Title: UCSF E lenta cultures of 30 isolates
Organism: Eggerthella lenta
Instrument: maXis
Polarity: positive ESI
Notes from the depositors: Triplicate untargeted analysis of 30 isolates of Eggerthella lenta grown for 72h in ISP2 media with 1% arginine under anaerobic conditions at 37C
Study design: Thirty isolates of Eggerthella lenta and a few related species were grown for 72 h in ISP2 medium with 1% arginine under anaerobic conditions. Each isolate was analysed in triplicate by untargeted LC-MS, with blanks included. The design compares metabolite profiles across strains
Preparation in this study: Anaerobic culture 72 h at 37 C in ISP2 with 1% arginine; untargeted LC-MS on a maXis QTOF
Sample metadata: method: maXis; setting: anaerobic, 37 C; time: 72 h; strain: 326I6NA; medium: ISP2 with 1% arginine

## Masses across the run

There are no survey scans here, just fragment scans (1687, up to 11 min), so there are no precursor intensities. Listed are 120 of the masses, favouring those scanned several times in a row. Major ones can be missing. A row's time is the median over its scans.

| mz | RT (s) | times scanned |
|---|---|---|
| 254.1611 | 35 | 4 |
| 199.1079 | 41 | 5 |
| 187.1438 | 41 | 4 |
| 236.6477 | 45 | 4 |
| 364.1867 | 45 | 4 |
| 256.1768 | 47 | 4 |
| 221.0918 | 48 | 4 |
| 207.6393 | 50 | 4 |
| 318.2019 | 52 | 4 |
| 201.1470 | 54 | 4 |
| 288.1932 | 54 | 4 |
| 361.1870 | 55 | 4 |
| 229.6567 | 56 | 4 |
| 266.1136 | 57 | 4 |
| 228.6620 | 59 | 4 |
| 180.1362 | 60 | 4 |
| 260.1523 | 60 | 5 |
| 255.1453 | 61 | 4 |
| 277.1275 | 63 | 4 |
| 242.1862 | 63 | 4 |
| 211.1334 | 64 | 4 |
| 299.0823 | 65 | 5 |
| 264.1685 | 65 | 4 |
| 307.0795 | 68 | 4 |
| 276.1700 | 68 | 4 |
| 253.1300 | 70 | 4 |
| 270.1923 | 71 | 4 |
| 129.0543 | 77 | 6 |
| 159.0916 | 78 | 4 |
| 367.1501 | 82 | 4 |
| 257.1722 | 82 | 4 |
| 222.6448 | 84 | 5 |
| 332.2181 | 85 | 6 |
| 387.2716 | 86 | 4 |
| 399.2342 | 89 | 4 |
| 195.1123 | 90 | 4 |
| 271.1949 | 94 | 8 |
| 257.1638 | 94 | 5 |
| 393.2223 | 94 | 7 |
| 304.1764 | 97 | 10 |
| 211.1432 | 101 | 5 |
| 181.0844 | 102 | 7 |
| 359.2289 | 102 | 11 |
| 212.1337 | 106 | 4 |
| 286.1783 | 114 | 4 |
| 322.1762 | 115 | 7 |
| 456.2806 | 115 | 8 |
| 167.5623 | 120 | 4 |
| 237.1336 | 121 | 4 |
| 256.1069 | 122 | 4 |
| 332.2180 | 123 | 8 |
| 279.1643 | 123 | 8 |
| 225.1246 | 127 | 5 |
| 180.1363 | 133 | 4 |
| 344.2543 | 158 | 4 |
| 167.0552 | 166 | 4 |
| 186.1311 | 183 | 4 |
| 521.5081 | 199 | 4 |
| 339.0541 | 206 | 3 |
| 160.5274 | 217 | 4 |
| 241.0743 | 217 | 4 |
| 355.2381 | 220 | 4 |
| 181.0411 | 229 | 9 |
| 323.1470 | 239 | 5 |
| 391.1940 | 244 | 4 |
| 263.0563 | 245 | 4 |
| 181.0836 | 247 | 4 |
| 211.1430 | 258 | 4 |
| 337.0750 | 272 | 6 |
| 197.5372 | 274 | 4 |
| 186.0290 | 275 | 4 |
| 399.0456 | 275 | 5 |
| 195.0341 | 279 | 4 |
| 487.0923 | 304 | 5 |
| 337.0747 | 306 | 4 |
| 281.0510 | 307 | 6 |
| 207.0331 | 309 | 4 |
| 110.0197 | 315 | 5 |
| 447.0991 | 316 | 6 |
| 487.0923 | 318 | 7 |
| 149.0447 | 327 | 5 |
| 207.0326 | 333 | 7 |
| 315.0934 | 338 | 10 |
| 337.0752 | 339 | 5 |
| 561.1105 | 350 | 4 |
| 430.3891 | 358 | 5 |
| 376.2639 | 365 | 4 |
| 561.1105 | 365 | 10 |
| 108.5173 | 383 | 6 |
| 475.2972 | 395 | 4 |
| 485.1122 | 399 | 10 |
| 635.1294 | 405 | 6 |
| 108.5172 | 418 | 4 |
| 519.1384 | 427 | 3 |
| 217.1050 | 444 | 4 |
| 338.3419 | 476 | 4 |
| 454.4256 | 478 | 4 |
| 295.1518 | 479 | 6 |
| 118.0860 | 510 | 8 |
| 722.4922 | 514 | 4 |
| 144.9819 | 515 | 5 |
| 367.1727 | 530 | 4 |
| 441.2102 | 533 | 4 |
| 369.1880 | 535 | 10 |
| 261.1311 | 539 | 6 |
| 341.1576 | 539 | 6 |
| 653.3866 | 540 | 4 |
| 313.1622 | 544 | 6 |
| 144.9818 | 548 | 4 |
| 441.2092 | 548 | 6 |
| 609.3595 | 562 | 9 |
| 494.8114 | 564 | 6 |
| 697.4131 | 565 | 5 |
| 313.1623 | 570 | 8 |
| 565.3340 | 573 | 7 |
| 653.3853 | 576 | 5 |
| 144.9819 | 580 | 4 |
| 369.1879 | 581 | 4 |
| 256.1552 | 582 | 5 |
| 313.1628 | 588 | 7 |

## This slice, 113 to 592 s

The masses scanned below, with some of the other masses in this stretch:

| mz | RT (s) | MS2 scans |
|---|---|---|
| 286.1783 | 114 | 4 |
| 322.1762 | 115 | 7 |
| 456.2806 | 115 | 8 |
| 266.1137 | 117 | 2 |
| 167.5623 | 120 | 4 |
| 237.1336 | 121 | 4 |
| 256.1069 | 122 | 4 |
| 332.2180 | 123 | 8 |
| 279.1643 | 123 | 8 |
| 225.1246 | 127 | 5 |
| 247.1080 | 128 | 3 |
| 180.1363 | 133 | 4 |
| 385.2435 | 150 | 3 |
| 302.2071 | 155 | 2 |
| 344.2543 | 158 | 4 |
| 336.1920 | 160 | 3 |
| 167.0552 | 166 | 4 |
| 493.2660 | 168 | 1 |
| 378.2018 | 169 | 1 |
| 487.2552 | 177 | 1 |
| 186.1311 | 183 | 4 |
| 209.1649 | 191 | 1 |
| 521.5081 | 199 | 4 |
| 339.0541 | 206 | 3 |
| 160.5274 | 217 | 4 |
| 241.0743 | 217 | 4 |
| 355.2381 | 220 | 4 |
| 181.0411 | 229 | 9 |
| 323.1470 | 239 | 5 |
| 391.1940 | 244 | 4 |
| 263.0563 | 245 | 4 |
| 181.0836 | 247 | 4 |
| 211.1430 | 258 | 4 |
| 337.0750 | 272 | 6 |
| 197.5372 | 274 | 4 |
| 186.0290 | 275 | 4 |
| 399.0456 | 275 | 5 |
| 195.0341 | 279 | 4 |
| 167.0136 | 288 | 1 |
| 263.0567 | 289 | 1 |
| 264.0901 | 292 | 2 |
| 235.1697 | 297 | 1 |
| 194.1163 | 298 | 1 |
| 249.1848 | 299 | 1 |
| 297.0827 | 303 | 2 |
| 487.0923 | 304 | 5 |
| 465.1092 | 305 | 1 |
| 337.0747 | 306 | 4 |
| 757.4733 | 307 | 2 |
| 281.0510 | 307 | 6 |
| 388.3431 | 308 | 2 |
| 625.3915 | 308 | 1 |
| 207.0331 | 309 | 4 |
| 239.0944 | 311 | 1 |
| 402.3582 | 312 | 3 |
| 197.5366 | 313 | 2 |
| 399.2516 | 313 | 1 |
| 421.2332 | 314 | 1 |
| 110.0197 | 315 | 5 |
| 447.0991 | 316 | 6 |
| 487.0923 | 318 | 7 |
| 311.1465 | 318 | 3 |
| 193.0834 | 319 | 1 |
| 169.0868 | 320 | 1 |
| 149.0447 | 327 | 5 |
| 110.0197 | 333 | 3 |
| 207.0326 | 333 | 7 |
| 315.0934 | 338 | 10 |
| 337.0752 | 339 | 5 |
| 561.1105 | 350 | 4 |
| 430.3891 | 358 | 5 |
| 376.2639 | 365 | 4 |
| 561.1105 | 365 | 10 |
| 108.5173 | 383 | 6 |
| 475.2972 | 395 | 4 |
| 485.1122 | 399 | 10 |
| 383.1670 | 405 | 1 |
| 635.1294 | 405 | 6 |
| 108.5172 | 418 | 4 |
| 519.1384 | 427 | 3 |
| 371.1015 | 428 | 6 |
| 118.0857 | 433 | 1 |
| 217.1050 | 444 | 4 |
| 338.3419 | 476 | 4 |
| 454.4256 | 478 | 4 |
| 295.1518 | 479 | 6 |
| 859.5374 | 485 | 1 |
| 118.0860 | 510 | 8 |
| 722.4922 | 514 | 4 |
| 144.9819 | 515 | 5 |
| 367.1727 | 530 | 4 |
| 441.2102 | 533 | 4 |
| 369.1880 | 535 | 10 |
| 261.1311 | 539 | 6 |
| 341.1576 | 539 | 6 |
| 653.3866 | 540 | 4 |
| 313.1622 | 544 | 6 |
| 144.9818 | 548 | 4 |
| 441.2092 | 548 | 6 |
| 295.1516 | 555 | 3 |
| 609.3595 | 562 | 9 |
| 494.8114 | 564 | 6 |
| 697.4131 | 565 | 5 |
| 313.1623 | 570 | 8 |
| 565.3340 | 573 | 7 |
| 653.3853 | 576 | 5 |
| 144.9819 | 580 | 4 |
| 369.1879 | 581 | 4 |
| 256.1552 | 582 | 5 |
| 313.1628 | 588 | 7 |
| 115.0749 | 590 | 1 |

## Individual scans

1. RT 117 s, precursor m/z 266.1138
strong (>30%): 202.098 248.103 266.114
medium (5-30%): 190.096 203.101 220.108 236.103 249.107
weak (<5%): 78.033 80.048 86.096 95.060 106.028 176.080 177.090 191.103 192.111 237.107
Ion C12H16N3O4+, likely [M+H]+ of C12H15N3O4; structure open. Confidence 0.77.
Annotated peaks:
- 86.096 C5H12N+
- 95.060 C5H7N2+
- 106.028 C6H4NO+
- 202.098 C11H12N3O+ (loss of CH2O2 + H2O)
- 220.108 C11H14N3O2+ (loss of CH2O2)
- 236.103 C11H14N3O3+ (loss of CH2O)
- 248.103 C12H14N3O3+ (loss of H2O)
- 266.114 precursor

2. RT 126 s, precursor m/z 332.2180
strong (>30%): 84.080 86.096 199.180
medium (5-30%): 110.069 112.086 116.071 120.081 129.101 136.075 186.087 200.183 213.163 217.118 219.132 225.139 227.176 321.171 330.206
Ion C15H30N3O5+, likely [M+H]+ of C15H29N3O5; structure open. Confidence 0.95.
Annotated peaks:
- 84.080 C5H10N+
- 86.096 C5H12N+
- 116.071 C5H10NO2+
- 120.081 C8H10N+
- 136.075 C8H10NO+
- 186.087 C7H12N3O3+
- 199.180 C11H23N2O+
- 217.118 C9H17N2O4+
- 227.176 C12H23N2O2+

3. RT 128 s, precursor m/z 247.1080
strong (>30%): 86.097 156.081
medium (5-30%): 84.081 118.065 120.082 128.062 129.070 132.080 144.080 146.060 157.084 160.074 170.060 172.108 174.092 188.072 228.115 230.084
Ion C13H15N2O3+, likely [M+H]+ of C13H14N2O3; structure open. Confidence 0.90.
Annotated peaks:
- 84.081 C5H10N+
- 118.065 C8H8N+
- 120.082 C8H10N+
- 128.062 C10H8+•
- 129.070 C10H9+
- 132.080 C9H10N+
- 146.060 C9H8NO+
- 156.081 C11H10N+ (loss of C2H5NO3)
- 170.060 C11H8NO+ (loss of C2H7NO2)
- 174.092 C11H12NO+ (loss of C2H3NO2)
- 188.072 C11H10NO2+ (loss of C2H5NO)
Structure candidates for C13H14N2O3 [M+H]+, most likely first:
- O=C(O)C1Cc2c([nH]c3ccccc23)C(CO)N1: 43%
- 2-amino-5-(1H-indol-3-yl)-4-oxopentanoic acid, NC(CC(=O)Cc1c[nH]c2ccccc12)C(=O)O: 4%
- other: 53%

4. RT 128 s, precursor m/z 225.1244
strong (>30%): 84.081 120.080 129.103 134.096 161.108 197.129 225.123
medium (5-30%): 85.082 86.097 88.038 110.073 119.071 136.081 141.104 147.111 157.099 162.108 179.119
Ion C11H17N2O3+, likely [M+H]+ of C11H16N2O3; structure open. Confidence 0.71.
Annotated peaks:
- 84.081 C5H10N+
- 86.097 C5H12N+
- 119.071 C5H11O3+
- 120.080 C8H10N+
- 129.103 C6H13N2O+ (loss of C5H4O2)
- 134.096 C9H12N+ (loss of C2H5NO3)
- 161.108 C10H13N2+ (loss of CH2O2 + H2O)
- 179.119 C10H15N2O+ (loss of CH2O2)
- 197.129 C10H17N2O2+ (loss of CO)
- 225.123 precursor

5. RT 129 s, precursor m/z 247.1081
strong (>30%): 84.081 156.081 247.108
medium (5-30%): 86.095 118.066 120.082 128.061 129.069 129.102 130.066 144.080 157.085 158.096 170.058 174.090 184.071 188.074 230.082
Elutes with scan 4, and together they fit one molecule, C11H16N2O3, as [M+H]+ there and [M+Na]+ here. From this scan alone: Ion C13H15N2O3+, likely [M+H]+ of C13H14N2O3; structure open. Confidence 0.93.
Annotated peaks:
- 84.081 C5H10N+
- 118.066 C8H8N+
- 120.082 C8H10N+
- 128.061 C10H8+•
- 129.069 C10H9+
- 130.066 C9H8N+
- 156.081 C11H10N+ (loss of C2H5NO3)
- 230.082 C13H12NO3+ (loss of NH3)
- 247.108 precursor
Structure candidates for C13H14N2O3 [M+H]+, most likely first:
- O=C(O)C1Cc2c([nH]c3ccccc23)C(CO)N1: 50%
- O=C(O)C1Cc2c([nH]c3ccccc23)CN1CO: 4%
- N-Acetyltryptophan, CC(=O)NC(Cc1c[nH]c2ccccc12)C(=O)O: 3%
- other: 43%

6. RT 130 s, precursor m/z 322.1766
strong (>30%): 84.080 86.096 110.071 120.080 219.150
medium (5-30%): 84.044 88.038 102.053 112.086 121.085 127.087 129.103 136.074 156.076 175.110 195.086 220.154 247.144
Ion C16H24N3O4+, likely [M+H]+ of C16H23N3O4; structure open. Confidence 0.97.
Annotated peaks:
- 84.044 C4H6NO+
- 84.080 C5H10N+
- 86.096 C5H12N+
- 110.071 C5H8N3+
- 112.086 C5H10N3+
- 120.080 C8H10N+
- 127.087 C6H11N2O+
- 129.103 C6H13N2O+
- 156.076 C6H10N3O2+
- 175.110 C10H13N3+•
- 219.150 C13H19N2O+
- 247.144 C14H19N2O2+ (loss of C2H5NO2)
Structure candidates for C16H23N3O4 [M+H]+, most likely first:
- Phe-Val-Gly, CC(C)C(NC(=O)C(N)Cc1ccccc1)C(=O)NCC(=O)O: 17%
- Val-Phe-Gly, CC(C)C(N)C(=O)NC(Cc1ccccc1)C(=O)NCC(=O)O: 8%
- Phe-Gly-Val, CC(C)C(NC(=O)CNC(=O)C(N)Cc1ccccc1)C(=O)O: 4%
- other: 71%

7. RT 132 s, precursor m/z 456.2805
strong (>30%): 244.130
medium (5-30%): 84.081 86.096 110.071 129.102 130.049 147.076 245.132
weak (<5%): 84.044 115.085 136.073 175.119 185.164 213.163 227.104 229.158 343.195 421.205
Composition C21H38N5O6+; not identified further. Confidence 0.99.
Annotated peaks:
- 84.081 C5H10N+
- 86.096 C5H12N+
- 110.071 C5H8N3+
- 129.102 C6H13N2O+
- 130.049 C5H8NO3+
- 147.076 C5H11N2O3+
- 244.130 C10H18N3O4+

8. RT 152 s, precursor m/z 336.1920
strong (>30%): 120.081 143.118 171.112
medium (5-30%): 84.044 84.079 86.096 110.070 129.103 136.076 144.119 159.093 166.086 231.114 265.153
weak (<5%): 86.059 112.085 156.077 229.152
Ion C17H26N3O4+, likely [M+H]+ of C17H25N3O4; structure open. Confidence 0.94.
Annotated peaks:
- 84.044 C4H6NO+
- 86.096 C5H12N+
- 120.081 C8H10N+
- 129.103 C6H13N2O+
- 136.076 C8H10NO+
- 143.118 C7H15N2O+
- 156.077 C6H10N3O2+
- 159.093 C10H11N2+
- 166.086 C9H12NO2+
- 171.112 C8H15N2O2+
- 231.114 C13H15N2O2+
Structure candidates for C17H25N3O4 [M+H]+, most likely first:
- Gly-Leu-Phe, CC(C)CC(NC(=O)CN)C(=O)NC(Cc1ccccc1)C(=O)O: 19%
- Leu-Gly-Phe, CC(C)CC(N)C(=O)NCC(=O)NC(Cc1ccccc1)C(=O)O: 5%
- Val-Ala-Phe, CC(NC(=O)C(N)C(C)C)C(=O)NC(Cc1ccccc1)C(=O)O: 4%
- other: 72%

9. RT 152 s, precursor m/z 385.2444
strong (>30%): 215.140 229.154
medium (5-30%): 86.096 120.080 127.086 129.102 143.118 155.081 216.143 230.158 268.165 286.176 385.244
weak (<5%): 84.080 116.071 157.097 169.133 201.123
Ion C18H33N4O5+, likely [M+H]+ of C18H32N4O5; structure open. Confidence 0.96.
Annotated peaks:
- 84.080 C5H10N+
- 86.096 C5H12N+
- 120.080 C8H10N+
- 127.086 C6H11N2O+
- 129.102 C6H13N2O+
- 143.118 C7H15N2O+
- 155.081 C7H11N2O2+
- 215.140 C10H19N2O3+
- 229.154 C11H21N2O3+
- 268.165 C13H22N3O3+
- 286.176 C13H24N3O4+ (loss of C5H9NO)
- 385.244 precursor
Structure candidates for C18H32N4O5 [M+H]+, most likely first:
- CC(C)CC(NC(=O)C1CCCN1C(=O)CNC(=O)C(N)C(C)C)C(=O)O (in silico): 6%
- CCC(C)C(NC(=O)C1CCCN1C(=O)CNC(=O)C(N)C(C)C)C(=O)O (in silico): 5%
- other: 89%

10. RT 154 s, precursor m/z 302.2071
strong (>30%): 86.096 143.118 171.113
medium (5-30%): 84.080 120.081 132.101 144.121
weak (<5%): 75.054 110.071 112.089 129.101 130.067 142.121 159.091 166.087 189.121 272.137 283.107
Ion C14H28N3O4+, likely [M+H]+ of C14H27N3O4; structure open. Confidence 0.97.
Annotated peaks:
- 84.080 C5H10N+
- 86.096 C5H12N+
- 120.081 C8H10N+
- 143.118 C7H15N2O+
- 171.113 C8H15N2O2+
Structure candidates for C14H27N3O4 [M+H]+, most likely first:
- Gly-Ile-Ile, CCC(C)C(NC(=O)C(NC(=O)CN)C(C)CC)C(=O)O: 17%
- Gly-Leu-Ile, CCC(C)C(NC(=O)C(CC(C)C)NC(=O)CN)C(=O)O: 5%
- Gly-Ile-Leu, CCC(C)C(NC(=O)CN)C(=O)NC(CC(C)C)C(=O)O: 4%
- other: 74%

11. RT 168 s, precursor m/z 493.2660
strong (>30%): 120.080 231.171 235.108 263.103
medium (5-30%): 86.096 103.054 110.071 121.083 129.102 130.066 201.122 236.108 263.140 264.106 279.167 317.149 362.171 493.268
Ion C24H37N4O7+, likely [M+H]+ of C24H36N4O7; structure open. Confidence 0.97.
Annotated peaks:
- 86.096 C5H12N+
- 103.054 C8H7+
- 110.071 C5H8N3+
- 129.102 C6H13N2O+
- 130.066 C9H8N+
- 231.171 C11H23N2O3+
- 235.108 C12H15N2O3+
- 263.103 C13H15N2O4+
- 263.140 C14H19N2O3+
- 279.167 C10H23N4O5+
- 317.149 C17H21N2O4+
- 362.171 C18H24N3O5+
- 493.268 precursor

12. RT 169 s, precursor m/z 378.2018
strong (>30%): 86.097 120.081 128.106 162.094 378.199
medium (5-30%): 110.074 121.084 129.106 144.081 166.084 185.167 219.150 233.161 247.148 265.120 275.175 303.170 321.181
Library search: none. No formula scored well. Neutral losses: C2H5NO2 to 303.170. Low-mass fragments fit 144.081 C10H10N+, 120.081 C8H10N+, 86.097 C5H12N+. Commonly read as 120.081 (phenylalanine immonium), 86.097 (leucine or isoleucine immonium), though other structures fit.

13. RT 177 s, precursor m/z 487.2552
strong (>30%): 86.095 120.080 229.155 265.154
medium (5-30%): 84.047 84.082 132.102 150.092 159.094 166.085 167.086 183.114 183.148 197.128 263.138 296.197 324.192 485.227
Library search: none. No formula scored well. Low-mass fragments fit 150.092 C9H12NO+.

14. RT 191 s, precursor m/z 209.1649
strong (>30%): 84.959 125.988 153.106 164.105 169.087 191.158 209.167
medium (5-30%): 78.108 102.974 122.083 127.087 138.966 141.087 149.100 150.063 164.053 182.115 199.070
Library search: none. No formula scored well. Low-mass fragments fit 127.087 C6H11N2O+.

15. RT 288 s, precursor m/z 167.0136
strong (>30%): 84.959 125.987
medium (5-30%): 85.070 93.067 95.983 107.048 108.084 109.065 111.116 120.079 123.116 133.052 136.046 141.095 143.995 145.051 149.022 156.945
Probably not a sample metabolite as such: calcium adduct ion, CaC5H7N2O2+. A better scan would help confirm this. Confidence 0.85.

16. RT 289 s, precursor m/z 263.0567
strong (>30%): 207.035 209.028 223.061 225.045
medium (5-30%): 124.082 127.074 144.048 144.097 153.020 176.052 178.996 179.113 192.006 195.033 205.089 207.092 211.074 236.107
Reads as siloxane background ion. A better scan would help confirm this. Confidence 0.93.

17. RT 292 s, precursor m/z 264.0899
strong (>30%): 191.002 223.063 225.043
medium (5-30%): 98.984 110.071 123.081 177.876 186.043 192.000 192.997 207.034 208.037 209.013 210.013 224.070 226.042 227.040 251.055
Reads as siloxane background ion. Confidence 0.95.

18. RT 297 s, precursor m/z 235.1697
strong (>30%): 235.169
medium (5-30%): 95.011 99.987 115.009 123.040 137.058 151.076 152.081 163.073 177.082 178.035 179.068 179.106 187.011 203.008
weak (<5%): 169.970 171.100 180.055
Composition C15H23O2+; not identified further.

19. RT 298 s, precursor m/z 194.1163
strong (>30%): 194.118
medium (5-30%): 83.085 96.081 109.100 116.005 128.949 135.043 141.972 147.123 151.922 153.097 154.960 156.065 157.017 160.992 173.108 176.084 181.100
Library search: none. No formula scored well. Neutral losses: C3H9N to 135.043. Low-mass fragments fit 96.081 C6H10N+, 83.085 C6H11+.

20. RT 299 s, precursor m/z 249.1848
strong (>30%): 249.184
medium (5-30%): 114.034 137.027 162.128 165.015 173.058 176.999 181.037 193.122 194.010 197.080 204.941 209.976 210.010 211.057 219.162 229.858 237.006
Best ion formula, uncertain: C16H25O2+. A better scan would help confirm this.

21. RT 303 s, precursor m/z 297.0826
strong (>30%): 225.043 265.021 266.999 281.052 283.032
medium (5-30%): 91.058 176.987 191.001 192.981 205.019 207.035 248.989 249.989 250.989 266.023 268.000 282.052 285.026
Reads as siloxane background ion. A better scan would help confirm this. Confidence 0.93.

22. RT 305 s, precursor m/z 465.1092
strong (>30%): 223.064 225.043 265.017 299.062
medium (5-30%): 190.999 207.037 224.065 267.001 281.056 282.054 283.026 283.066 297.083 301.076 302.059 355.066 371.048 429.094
Reads as siloxane background ion. A better scan would help confirm this. Confidence 0.93.

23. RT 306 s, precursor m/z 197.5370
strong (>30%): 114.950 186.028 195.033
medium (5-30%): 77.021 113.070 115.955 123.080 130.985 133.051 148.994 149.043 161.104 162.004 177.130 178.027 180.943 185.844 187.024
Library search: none. No formula scored well.

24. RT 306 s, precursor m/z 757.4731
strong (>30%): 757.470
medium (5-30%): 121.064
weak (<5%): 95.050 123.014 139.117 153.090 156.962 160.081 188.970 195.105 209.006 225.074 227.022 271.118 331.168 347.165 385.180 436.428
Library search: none. No formula scored well. Low-mass fragments fit 95.050 C6H7O+.

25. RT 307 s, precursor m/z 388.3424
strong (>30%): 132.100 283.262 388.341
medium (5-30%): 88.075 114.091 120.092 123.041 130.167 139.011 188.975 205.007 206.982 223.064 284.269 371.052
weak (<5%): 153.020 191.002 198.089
Best ion formula, uncertain: C22H46NO4+. A better scan would help confirm this.

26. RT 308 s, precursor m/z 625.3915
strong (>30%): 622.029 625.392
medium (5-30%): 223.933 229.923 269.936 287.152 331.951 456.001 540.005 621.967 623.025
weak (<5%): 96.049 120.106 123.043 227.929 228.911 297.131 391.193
Best ion formula, uncertain: C34H57O10+. This spectrum alone may not be enough to confirm it. Much of the strong signal is not assigned to this ion.

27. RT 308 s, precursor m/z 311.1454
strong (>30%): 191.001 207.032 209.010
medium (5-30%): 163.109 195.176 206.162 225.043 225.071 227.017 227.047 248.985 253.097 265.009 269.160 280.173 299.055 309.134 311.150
Reads as siloxane background ion. A better scan would help confirm this. Confidence 0.89.

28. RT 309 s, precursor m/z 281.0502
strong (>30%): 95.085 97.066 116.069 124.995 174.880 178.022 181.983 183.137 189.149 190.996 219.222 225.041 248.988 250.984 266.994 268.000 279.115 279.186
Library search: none. No formula scored well.

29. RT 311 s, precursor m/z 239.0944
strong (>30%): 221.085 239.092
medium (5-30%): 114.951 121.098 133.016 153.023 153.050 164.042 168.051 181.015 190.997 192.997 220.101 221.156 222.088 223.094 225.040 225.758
Reads as siloxane background ion. A better scan would help confirm this. Confidence 0.93.

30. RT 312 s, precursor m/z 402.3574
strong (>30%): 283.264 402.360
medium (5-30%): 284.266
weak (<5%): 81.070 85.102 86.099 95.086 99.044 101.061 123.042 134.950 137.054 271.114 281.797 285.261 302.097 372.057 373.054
Best ion formula, uncertain: C23H48NO4+. A better scan would help confirm this. Confidence 0.79.
Annotated peaks:
- 283.264 C18H35O2+
- 402.360 precursor

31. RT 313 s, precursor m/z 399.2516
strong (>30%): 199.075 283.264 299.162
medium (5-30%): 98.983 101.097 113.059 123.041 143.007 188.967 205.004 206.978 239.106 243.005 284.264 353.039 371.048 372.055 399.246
Best ion formula, uncertain: C18H40O7P+. Much of the strong signal is not assigned to this ion.

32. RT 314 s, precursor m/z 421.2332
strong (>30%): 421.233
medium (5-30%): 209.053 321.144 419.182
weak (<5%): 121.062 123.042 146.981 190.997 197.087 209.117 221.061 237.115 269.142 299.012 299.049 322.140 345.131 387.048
Tentatively Tri(butoxyethyl)phosphate, CCCCOCCOP(=O)(OCCOCCCC)OCCOCCCC (C18H39O7P, [M+Na]+).

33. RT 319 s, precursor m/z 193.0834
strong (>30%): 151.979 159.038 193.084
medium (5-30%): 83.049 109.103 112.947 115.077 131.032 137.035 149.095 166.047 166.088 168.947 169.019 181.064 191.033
Best ion formula, uncertain: C9H14NaO3+. A better scan would help confirm this.

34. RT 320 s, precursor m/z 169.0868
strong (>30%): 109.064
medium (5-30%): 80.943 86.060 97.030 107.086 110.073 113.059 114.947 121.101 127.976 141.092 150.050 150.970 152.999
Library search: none. No formula scored well. Neutral losses: CO to 141.092. Low-mass fragments fit 121.101 C9H13+, 107.086 C8H11+.

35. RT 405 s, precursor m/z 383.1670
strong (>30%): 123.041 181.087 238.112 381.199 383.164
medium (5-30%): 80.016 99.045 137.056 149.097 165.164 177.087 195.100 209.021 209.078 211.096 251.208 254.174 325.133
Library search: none. No formula scored well. Low-mass fragments fit 165.164 C12H21+, 149.097 C10H13O+, 99.045 C5H7O2+.

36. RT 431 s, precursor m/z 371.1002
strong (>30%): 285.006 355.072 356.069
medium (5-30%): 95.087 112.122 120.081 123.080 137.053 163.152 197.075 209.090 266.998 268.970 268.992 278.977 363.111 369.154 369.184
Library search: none. No formula scored well. Low-mass fragments fit 120.081 C8H10N+, 95.087 C7H11+.

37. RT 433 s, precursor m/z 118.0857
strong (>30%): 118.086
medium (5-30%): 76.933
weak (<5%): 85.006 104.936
Composition C5H12NO2+; not identified further. A better scan would help confirm this.

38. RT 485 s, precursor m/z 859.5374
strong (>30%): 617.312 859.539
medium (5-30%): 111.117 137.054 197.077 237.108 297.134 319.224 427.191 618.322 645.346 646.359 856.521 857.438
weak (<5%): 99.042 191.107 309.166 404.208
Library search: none. No formula scored well. Low-mass fragments fit 111.117 C8H15+.

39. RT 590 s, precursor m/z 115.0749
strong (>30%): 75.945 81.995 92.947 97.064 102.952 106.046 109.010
Composition C6H11O2+; not identified further. A better scan would help confirm this.

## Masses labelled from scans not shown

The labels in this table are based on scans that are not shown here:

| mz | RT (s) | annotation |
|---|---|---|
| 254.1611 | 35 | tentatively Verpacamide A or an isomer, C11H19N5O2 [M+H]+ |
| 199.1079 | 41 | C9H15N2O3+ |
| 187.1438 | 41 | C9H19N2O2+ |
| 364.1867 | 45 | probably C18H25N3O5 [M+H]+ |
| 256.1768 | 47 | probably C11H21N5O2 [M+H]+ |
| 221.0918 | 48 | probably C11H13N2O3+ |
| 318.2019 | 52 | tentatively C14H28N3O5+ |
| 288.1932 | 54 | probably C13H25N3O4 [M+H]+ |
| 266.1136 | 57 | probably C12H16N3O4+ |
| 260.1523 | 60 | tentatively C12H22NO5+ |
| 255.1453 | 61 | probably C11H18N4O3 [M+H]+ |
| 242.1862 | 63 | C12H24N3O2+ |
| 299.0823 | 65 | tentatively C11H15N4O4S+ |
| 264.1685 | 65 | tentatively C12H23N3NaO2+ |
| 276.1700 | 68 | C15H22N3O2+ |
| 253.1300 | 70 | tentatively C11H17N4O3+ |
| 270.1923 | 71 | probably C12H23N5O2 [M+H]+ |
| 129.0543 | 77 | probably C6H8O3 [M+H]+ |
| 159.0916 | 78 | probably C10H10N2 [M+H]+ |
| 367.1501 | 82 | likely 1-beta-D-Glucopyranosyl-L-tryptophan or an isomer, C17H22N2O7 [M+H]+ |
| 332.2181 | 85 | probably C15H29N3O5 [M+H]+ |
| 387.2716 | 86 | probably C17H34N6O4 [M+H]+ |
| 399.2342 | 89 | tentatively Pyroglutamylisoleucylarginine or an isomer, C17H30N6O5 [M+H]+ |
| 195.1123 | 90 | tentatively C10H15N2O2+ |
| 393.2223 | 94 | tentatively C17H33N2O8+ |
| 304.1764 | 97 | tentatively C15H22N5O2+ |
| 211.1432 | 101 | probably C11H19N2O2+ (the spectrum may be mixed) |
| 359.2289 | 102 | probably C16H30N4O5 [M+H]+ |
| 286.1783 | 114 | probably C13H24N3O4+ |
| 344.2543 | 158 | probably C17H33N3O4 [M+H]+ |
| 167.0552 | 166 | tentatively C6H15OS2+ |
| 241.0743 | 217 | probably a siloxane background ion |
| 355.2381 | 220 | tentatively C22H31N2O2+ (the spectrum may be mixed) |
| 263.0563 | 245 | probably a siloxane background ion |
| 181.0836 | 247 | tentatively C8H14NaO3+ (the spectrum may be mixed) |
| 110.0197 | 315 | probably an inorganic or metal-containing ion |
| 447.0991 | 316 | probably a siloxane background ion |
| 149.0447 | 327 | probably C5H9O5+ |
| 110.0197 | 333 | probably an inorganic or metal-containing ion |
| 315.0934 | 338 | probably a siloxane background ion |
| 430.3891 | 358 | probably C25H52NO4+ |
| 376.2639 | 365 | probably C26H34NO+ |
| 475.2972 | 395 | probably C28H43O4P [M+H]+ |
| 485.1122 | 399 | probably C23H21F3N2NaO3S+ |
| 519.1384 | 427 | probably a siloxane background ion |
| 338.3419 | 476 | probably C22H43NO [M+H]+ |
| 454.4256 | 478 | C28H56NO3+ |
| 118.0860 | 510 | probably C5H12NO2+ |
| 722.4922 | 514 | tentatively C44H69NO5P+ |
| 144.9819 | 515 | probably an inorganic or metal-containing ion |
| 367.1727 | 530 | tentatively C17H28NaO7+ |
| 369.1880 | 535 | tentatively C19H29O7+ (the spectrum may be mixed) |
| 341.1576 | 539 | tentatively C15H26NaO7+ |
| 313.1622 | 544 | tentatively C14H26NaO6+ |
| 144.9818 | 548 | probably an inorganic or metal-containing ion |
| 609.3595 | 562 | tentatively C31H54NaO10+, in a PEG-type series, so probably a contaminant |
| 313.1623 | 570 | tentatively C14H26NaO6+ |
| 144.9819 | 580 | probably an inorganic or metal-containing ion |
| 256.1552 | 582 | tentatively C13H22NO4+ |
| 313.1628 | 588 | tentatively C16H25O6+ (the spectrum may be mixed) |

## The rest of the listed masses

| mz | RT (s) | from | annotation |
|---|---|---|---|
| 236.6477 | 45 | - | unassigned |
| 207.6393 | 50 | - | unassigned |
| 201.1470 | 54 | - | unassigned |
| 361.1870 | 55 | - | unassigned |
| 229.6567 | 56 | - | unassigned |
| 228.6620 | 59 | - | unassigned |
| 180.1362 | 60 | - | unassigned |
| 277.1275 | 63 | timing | probably [M+Na]+ of the molecule that gives 255.1453 (C11H18N4O3) |
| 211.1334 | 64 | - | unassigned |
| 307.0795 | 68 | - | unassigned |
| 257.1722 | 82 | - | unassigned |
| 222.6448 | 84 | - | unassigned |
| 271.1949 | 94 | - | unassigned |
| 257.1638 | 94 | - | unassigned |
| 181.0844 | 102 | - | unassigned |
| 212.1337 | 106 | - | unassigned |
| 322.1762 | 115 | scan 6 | probably C16H23N3O4 [M+H]+ |
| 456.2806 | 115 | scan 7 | C21H38N5O6+ |
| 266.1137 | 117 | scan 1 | probably C12H15N3O4 [M+H]+ |
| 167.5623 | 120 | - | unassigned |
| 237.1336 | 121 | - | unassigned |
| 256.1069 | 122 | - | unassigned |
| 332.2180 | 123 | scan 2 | probably C15H29N3O5 [M+H]+ |
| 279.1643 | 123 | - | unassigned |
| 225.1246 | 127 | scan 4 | probably C11H16N2O3 [M+H]+ |
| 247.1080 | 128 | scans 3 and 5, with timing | probably C13H14N2O3 [M+H]+, though it may just be [M+Na]+ of the molecule that gives 225.1246 (C11H16N2O3) |
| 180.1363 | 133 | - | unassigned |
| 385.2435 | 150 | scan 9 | probably C18H32N4O5 [M+H]+ |
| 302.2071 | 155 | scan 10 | probably C14H27N3O4 [M+H]+ |
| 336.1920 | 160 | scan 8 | probably C17H25N3O4 [M+H]+ |
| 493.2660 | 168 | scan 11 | probably C24H36N4O7 [M+H]+ |
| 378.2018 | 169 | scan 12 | unassigned |
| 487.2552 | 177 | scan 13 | unassigned |
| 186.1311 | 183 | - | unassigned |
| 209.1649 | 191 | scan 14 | unassigned |
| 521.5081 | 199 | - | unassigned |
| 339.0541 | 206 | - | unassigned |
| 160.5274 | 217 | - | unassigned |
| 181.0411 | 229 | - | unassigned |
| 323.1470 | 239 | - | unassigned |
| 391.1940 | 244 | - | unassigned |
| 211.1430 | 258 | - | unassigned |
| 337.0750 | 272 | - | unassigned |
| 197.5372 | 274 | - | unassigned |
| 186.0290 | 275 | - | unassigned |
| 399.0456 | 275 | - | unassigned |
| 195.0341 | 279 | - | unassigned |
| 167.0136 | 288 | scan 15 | probably a calcium adduct ion |
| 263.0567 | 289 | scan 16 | probably a siloxane background ion |
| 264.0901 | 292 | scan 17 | probably a siloxane background ion |
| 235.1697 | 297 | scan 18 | probably C15H23O2+ |
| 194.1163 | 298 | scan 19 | unassigned |
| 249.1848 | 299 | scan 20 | tentatively C16H25O2+ |
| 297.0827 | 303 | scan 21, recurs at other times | probably a siloxane background ion (perhaps background, or a peak's tail) |
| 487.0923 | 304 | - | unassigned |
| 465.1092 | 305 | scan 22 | probably a siloxane background ion |
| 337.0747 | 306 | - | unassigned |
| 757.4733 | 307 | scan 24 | unassigned |
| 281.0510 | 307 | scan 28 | unassigned |
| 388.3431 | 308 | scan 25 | tentatively C22H46NO4+ |
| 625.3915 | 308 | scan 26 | tentatively C34H57O10+ (the spectrum may be mixed) |
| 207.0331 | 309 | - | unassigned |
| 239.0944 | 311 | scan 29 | probably a siloxane background ion |
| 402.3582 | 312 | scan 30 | tentatively C23H48NO4+ |
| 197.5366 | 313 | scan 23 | unassigned |
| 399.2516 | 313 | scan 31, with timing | probably [M+H]+ of the molecule that gives 421.2332 (tentatively Tri(butoxyethyl)phosphate), usually a lab contaminant |
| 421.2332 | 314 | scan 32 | tentatively Tri(butoxyethyl)phosphate, C18H39O7P [M+Na]+, usually a lab contaminant |
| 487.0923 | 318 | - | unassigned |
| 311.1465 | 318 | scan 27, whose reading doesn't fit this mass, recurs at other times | unassigned (perhaps background, or a peak's tail) |
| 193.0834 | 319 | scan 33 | tentatively C9H14NaO3+ |
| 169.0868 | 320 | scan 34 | unassigned |
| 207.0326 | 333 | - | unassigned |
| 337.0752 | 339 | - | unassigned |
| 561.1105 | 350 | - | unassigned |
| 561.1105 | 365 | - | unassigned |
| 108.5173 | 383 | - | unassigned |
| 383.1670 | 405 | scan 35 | unassigned |
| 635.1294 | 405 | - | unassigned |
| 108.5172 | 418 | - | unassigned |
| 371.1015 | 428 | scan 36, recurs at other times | unassigned (perhaps background, or a peak's tail) |
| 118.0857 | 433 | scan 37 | probably C5H12NO2+ |
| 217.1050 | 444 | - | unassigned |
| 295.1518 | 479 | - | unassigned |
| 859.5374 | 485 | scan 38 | unassigned |
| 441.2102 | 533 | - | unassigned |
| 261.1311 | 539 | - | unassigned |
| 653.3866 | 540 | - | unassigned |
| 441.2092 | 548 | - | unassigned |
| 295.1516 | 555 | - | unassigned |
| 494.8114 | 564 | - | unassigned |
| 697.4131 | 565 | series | likely an ethoxylated polymer, in a series with steps of C2H4O |
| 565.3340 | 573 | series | likely an ethoxylated polymer, in a series with steps of C2H4O |
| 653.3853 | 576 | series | likely an ethoxylated polymer, in a series with steps of C2H4O |
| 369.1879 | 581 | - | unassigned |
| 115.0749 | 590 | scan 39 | probably C6H11O2+ |

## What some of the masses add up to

- At 61 s, 2 masses probably come from one molecule, C11H18N4O3: 255.1453 [M+H]+ and 277.1275 [M+Na]+.
- At 314 s, 2 masses probably come from one molecule, tentatively Tri(butoxyethyl)phosphate (C18H39O7P), usually a lab contaminant: 421.2332 [M+Na]+ and 399.2516 [M+H]+.